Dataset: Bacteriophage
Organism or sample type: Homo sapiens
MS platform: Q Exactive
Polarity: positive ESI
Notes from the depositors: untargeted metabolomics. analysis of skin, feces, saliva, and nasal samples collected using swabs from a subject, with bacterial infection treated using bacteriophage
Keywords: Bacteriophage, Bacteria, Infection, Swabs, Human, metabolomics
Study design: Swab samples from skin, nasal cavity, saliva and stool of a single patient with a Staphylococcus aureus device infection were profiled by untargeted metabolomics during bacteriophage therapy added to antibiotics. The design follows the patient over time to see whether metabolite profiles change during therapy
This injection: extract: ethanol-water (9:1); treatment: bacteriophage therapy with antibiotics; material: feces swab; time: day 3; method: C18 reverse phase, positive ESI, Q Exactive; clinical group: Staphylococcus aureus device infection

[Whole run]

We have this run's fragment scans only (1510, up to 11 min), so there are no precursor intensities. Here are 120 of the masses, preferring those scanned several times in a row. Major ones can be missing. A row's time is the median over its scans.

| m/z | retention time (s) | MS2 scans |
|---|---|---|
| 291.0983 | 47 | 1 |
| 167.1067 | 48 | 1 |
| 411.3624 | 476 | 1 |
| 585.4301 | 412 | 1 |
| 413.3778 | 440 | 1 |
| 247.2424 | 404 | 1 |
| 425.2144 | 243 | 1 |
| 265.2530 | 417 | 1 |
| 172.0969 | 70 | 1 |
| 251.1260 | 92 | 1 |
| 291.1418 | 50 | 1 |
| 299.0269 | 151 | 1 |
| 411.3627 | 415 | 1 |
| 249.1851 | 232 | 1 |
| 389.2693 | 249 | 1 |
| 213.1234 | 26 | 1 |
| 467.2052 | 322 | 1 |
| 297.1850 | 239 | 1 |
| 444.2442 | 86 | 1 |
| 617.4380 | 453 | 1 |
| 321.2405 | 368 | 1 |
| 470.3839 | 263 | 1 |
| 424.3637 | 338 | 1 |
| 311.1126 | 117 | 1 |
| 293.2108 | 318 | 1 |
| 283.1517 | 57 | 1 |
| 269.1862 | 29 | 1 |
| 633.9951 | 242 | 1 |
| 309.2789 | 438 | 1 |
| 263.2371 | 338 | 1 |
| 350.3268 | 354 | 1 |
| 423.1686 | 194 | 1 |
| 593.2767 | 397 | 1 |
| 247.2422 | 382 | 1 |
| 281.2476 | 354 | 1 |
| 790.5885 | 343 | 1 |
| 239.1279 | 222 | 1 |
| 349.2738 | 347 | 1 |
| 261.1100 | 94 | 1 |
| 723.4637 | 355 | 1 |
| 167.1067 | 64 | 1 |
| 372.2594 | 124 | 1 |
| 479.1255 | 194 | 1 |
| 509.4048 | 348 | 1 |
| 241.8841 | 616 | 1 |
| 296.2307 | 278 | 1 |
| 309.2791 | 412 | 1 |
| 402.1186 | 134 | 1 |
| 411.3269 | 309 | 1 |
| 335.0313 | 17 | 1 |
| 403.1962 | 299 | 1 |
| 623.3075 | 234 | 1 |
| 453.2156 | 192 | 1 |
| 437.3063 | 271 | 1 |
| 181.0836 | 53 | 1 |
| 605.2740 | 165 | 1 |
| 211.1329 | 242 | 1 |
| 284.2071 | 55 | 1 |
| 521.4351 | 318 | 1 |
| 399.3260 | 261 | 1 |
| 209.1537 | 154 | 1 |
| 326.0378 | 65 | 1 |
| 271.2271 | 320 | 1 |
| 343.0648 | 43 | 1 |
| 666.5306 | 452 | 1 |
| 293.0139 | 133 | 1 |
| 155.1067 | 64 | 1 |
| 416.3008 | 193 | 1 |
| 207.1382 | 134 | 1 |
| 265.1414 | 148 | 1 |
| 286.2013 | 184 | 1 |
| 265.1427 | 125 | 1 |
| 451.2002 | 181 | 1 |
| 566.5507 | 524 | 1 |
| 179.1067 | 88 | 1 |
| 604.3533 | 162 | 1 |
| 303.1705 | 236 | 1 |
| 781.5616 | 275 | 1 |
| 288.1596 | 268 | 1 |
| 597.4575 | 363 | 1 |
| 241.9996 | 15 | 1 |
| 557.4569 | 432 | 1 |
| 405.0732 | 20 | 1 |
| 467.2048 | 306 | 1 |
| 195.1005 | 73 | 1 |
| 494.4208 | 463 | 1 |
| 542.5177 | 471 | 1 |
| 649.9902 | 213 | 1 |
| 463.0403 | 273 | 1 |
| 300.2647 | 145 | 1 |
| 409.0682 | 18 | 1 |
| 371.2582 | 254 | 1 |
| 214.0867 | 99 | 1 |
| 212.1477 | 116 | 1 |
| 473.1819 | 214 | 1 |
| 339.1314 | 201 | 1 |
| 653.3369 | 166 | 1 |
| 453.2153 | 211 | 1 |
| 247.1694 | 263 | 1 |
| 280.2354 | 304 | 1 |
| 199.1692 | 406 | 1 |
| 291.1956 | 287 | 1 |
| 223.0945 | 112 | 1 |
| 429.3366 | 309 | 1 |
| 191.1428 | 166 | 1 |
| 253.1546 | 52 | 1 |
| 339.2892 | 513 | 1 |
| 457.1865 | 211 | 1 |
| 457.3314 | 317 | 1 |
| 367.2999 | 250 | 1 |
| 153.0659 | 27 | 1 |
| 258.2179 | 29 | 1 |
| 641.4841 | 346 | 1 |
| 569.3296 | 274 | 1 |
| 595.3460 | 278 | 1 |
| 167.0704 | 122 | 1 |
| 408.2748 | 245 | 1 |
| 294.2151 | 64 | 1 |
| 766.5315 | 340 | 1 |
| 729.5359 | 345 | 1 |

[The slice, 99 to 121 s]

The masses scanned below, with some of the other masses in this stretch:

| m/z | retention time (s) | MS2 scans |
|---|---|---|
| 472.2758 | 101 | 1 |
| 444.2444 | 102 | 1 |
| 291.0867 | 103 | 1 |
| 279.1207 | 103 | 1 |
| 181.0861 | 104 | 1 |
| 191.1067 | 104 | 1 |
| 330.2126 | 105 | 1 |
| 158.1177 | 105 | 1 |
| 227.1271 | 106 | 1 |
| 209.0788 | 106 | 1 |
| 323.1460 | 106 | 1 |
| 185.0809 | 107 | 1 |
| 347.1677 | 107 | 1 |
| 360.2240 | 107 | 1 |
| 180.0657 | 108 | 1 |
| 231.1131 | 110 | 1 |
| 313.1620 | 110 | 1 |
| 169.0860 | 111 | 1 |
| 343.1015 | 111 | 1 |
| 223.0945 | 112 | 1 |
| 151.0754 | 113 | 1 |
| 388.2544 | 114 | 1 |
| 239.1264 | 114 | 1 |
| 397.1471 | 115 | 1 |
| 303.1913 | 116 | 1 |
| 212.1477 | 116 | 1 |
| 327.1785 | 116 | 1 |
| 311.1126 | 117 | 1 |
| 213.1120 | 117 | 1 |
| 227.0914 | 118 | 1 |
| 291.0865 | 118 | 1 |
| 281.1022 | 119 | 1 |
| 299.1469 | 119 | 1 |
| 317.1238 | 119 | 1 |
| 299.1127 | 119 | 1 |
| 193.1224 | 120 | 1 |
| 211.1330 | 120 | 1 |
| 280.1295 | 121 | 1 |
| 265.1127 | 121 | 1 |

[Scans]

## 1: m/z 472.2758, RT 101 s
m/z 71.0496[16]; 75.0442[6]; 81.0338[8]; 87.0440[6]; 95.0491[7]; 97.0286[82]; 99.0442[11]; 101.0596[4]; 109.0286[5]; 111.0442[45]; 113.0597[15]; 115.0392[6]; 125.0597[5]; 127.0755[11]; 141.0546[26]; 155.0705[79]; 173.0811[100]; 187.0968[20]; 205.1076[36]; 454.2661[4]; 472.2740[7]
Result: The ion is C20H42NO11+. Estimated probability 0.96. Likely class: Organooxygen compounds.

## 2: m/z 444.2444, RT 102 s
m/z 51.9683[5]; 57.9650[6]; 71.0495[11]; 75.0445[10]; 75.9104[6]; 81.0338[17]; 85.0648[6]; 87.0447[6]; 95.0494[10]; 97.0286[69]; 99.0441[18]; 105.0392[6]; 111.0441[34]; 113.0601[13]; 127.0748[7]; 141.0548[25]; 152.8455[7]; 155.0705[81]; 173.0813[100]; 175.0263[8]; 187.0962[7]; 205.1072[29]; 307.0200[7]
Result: Assigned ions: 173.0813 C8H13O4+, 155.0705 C8H11O3+, 111.0441 C6H7O2+, 97.0286 C5H5O2+. Ion C18H38NO11+, likely [M+NH4]+ of C18H34O11; structure open. Estimated probability 0.93. Likely class: Organooxygen compounds.
Chance of each structure for C18H34O11 [M+NH4]+:
- COCC1OC(OC2C(COC)OC(O)C(OC)C2OC)C(OC)C(OC)C1O: 27%
- COCC1OC(OC2C(CO)OC(O)C(OC)C2OC)C(OC)C(OC)C1OC: 6%
- other: 67%

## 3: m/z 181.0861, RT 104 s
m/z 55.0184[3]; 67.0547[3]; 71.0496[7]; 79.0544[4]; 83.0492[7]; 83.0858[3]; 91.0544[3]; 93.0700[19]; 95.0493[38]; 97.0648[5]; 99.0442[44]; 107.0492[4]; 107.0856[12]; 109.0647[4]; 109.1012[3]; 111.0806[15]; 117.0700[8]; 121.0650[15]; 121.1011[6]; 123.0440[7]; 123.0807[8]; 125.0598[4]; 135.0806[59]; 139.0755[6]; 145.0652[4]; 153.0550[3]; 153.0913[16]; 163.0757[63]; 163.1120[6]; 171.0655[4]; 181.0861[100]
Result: The ion is C10H13O3+. Estimated probability 1.00.

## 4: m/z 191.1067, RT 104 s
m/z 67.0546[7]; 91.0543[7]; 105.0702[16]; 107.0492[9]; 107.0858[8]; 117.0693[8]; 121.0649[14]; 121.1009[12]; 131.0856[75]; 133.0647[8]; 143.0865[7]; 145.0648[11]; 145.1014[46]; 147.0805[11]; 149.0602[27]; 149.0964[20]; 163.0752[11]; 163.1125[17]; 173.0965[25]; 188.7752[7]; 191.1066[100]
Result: The ion is C12H15O2+. May be an in-source fragment. Estimated probability 1.00.

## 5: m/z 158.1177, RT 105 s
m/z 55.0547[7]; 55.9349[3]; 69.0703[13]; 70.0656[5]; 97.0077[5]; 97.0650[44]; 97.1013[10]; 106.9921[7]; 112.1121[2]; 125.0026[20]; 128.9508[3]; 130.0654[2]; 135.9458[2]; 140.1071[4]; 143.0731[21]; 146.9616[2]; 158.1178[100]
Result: Assigned product ions: 97.1013 C7H13+, 97.0650 C6H9O+, 69.0703 C5H9+. The ion is C8H16NO2+. Estimated probability 1.00.

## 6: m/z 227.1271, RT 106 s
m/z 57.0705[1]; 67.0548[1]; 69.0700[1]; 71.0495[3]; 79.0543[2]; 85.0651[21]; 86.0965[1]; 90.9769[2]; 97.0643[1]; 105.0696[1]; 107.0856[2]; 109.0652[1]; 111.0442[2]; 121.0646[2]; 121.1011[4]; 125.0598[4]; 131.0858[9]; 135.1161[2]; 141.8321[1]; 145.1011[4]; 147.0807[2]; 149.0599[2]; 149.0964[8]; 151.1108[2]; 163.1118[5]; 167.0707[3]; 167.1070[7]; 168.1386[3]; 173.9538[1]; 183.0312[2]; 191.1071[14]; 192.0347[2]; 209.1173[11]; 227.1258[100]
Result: Formula C12H18O4, ion [M+H]+. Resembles 12-hydroxyjasmonic acid (O=C(O)CC1CCC(=O)C1CC=CCCO) but not peak for peak; possibly an isomer. Class: Fatty Acyls.

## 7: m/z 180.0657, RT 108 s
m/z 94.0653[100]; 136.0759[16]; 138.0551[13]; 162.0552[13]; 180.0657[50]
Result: [M+H]+, C9H9NO3, CC(=O)Nc1ccc(C(=O)O)cc1, 4-Acetamidobenzoic acid [level 2]. (Benzene and substituted derivatives)

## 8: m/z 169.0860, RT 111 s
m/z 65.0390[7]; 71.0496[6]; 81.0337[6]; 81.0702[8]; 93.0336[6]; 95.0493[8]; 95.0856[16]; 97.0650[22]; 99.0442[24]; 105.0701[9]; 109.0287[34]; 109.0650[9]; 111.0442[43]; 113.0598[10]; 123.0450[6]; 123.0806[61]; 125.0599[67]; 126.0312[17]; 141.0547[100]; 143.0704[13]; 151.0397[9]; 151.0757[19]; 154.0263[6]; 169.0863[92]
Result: The ion is C9H13O3+. Estimated probability 1.00.

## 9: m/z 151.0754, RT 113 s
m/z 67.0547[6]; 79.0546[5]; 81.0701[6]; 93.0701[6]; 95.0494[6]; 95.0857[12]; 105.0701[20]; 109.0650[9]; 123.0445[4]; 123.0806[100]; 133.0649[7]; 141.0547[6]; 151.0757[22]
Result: The ion is C9H11O2+. Estimated probability 1.00.

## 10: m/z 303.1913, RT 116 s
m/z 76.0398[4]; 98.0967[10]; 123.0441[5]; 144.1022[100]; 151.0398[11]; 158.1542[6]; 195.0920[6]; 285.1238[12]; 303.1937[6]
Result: Tentative composition C14H27N2O5+. This ion alone may not settle the call. Estimated probability 0.69.

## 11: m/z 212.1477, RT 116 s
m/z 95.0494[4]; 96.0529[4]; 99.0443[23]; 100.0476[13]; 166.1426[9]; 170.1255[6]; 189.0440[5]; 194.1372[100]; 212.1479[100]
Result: Mass differences fit H2O to 194.1372. The ion is C11H19N2O2+. What was isolated is the M+1 isotope of that ion.

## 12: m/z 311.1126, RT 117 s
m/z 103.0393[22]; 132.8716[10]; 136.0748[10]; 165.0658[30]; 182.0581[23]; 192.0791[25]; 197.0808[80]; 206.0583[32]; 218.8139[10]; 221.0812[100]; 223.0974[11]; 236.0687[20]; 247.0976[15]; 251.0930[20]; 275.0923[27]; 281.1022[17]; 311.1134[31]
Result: Fragment formulas: 275.0923 C15H15O5+, 221.0812 C12H13O4+, 197.0808 C10H13O4+, 103.0393 C4H7O3+. The ion is C15H19O7+. Estimated probability 0.99.

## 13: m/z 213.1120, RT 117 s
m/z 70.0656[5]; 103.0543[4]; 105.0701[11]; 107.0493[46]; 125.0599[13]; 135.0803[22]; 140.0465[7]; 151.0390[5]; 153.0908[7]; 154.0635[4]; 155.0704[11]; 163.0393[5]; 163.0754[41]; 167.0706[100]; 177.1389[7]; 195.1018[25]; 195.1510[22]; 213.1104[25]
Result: Fragments: 167.0706 C9H11O3+, 163.0754 C10H11O2+, 107.0493 C7H7O+. The ion is C11H17O4+. Estimated probability 1.00. Likely class: Phenols.

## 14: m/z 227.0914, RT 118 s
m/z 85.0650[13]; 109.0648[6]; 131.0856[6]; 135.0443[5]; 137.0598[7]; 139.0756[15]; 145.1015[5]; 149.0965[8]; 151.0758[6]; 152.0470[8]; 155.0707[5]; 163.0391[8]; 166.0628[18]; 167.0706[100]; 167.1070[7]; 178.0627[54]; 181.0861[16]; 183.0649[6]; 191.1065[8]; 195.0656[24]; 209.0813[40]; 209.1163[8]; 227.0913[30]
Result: Fragment formulas: 209.0813 C11H13O4+, 167.0706 C9H11O3+. The ion is C11H15O5+. Estimated probability 1.00.

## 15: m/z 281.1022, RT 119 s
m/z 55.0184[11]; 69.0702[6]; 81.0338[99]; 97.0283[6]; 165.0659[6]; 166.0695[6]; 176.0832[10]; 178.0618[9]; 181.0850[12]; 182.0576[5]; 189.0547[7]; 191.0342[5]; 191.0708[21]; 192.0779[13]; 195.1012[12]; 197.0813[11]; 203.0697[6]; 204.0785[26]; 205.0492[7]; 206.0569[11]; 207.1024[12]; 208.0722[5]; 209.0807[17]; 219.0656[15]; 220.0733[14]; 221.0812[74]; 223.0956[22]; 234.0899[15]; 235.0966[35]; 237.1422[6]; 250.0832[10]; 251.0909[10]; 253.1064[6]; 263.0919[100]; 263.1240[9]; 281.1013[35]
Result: The ion is C14H17O6+. Estimated probability 0.99.

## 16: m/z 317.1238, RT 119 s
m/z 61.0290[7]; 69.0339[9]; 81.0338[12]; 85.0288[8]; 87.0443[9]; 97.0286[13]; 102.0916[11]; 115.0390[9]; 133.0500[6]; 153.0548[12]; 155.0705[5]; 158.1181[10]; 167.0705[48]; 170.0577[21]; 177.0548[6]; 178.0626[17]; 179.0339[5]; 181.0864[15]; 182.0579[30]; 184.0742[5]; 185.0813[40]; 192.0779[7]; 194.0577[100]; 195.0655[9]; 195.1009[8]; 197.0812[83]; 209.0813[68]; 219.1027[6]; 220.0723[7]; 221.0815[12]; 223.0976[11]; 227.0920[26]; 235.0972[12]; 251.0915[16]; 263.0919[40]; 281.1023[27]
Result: Ion C14H21O8+, likely [M+H]+ of C14H20O8; structure open. Estimated probability 0.96.

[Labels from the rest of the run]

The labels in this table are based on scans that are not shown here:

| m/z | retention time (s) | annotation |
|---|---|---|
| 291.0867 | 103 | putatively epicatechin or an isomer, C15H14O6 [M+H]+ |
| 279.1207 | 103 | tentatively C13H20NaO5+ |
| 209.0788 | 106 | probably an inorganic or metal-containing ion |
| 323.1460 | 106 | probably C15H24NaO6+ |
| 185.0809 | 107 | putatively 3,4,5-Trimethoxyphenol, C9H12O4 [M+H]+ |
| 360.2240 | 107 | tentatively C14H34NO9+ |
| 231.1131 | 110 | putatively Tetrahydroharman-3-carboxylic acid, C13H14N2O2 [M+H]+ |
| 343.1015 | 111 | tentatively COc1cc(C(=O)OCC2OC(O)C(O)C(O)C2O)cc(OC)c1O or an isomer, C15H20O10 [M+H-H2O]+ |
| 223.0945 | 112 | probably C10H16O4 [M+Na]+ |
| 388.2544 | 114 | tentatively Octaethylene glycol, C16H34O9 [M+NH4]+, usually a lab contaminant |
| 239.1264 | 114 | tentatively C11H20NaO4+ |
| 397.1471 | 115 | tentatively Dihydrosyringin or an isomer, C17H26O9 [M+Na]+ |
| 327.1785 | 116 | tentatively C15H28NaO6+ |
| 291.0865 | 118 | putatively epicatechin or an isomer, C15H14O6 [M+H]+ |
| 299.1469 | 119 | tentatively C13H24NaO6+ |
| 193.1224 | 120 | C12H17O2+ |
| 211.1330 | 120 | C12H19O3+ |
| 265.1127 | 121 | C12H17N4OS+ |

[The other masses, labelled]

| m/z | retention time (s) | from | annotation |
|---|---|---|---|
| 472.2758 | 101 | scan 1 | C20H42NO11+ |
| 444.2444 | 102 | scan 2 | probably C18H34O11 [M+NH4]+ |
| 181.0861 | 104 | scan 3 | C10H13O3+ |
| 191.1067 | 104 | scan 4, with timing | probably [M+H-2H2O]+ of the molecule that gives 227.1271 (tentatively 12-hydroxyjasmonic acid or an isomer) |
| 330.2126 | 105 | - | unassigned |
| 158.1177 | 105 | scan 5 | C8H16NO2+ |
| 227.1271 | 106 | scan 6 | tentatively 12-hydroxyjasmonic acid or an isomer, C12H18O4 [M+H]+ |
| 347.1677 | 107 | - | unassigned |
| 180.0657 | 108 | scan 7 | putatively 4-Acetamidobenzoic acid, C9H9NO3 [M+H]+ |
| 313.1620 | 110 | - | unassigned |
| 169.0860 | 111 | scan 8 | C9H13O3+ |
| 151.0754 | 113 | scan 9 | C9H11O2+ |
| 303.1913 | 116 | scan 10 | tentatively C14H27N2O5+ |
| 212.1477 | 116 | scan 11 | perhaps an isotope peak of C11H19N2O2+ |
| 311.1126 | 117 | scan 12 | C15H19O7+ |
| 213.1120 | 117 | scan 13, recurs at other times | C11H17O4+ (perhaps background, or a peak's tail) |
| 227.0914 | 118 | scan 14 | C11H15O5+ |
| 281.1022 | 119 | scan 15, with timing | probably [M+H-2H2O]+ of the molecule that gives 317.1238 (C14H20O8) |
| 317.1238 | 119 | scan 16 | probably C14H20O8 [M+H]+ |
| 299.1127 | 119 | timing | probably [M+H-H2O]+ of the molecule that gives 317.1238 (C14H20O8) |
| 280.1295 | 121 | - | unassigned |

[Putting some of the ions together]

- At 106 s, 2 masses probably come from one molecule, tentatively 12-hydroxyjasmonic acid or an isomer (C12H18O4): 227.1271 [M+H]+ and 191.1067 [M+H-2H2O]+.
- At 119 s, 3 masses probably come from one molecule, C14H20O8: 317.1238 [M+H]+, 299.1127 [M+H-H2O]+ and 281.1022 [M+H-2H2O]+.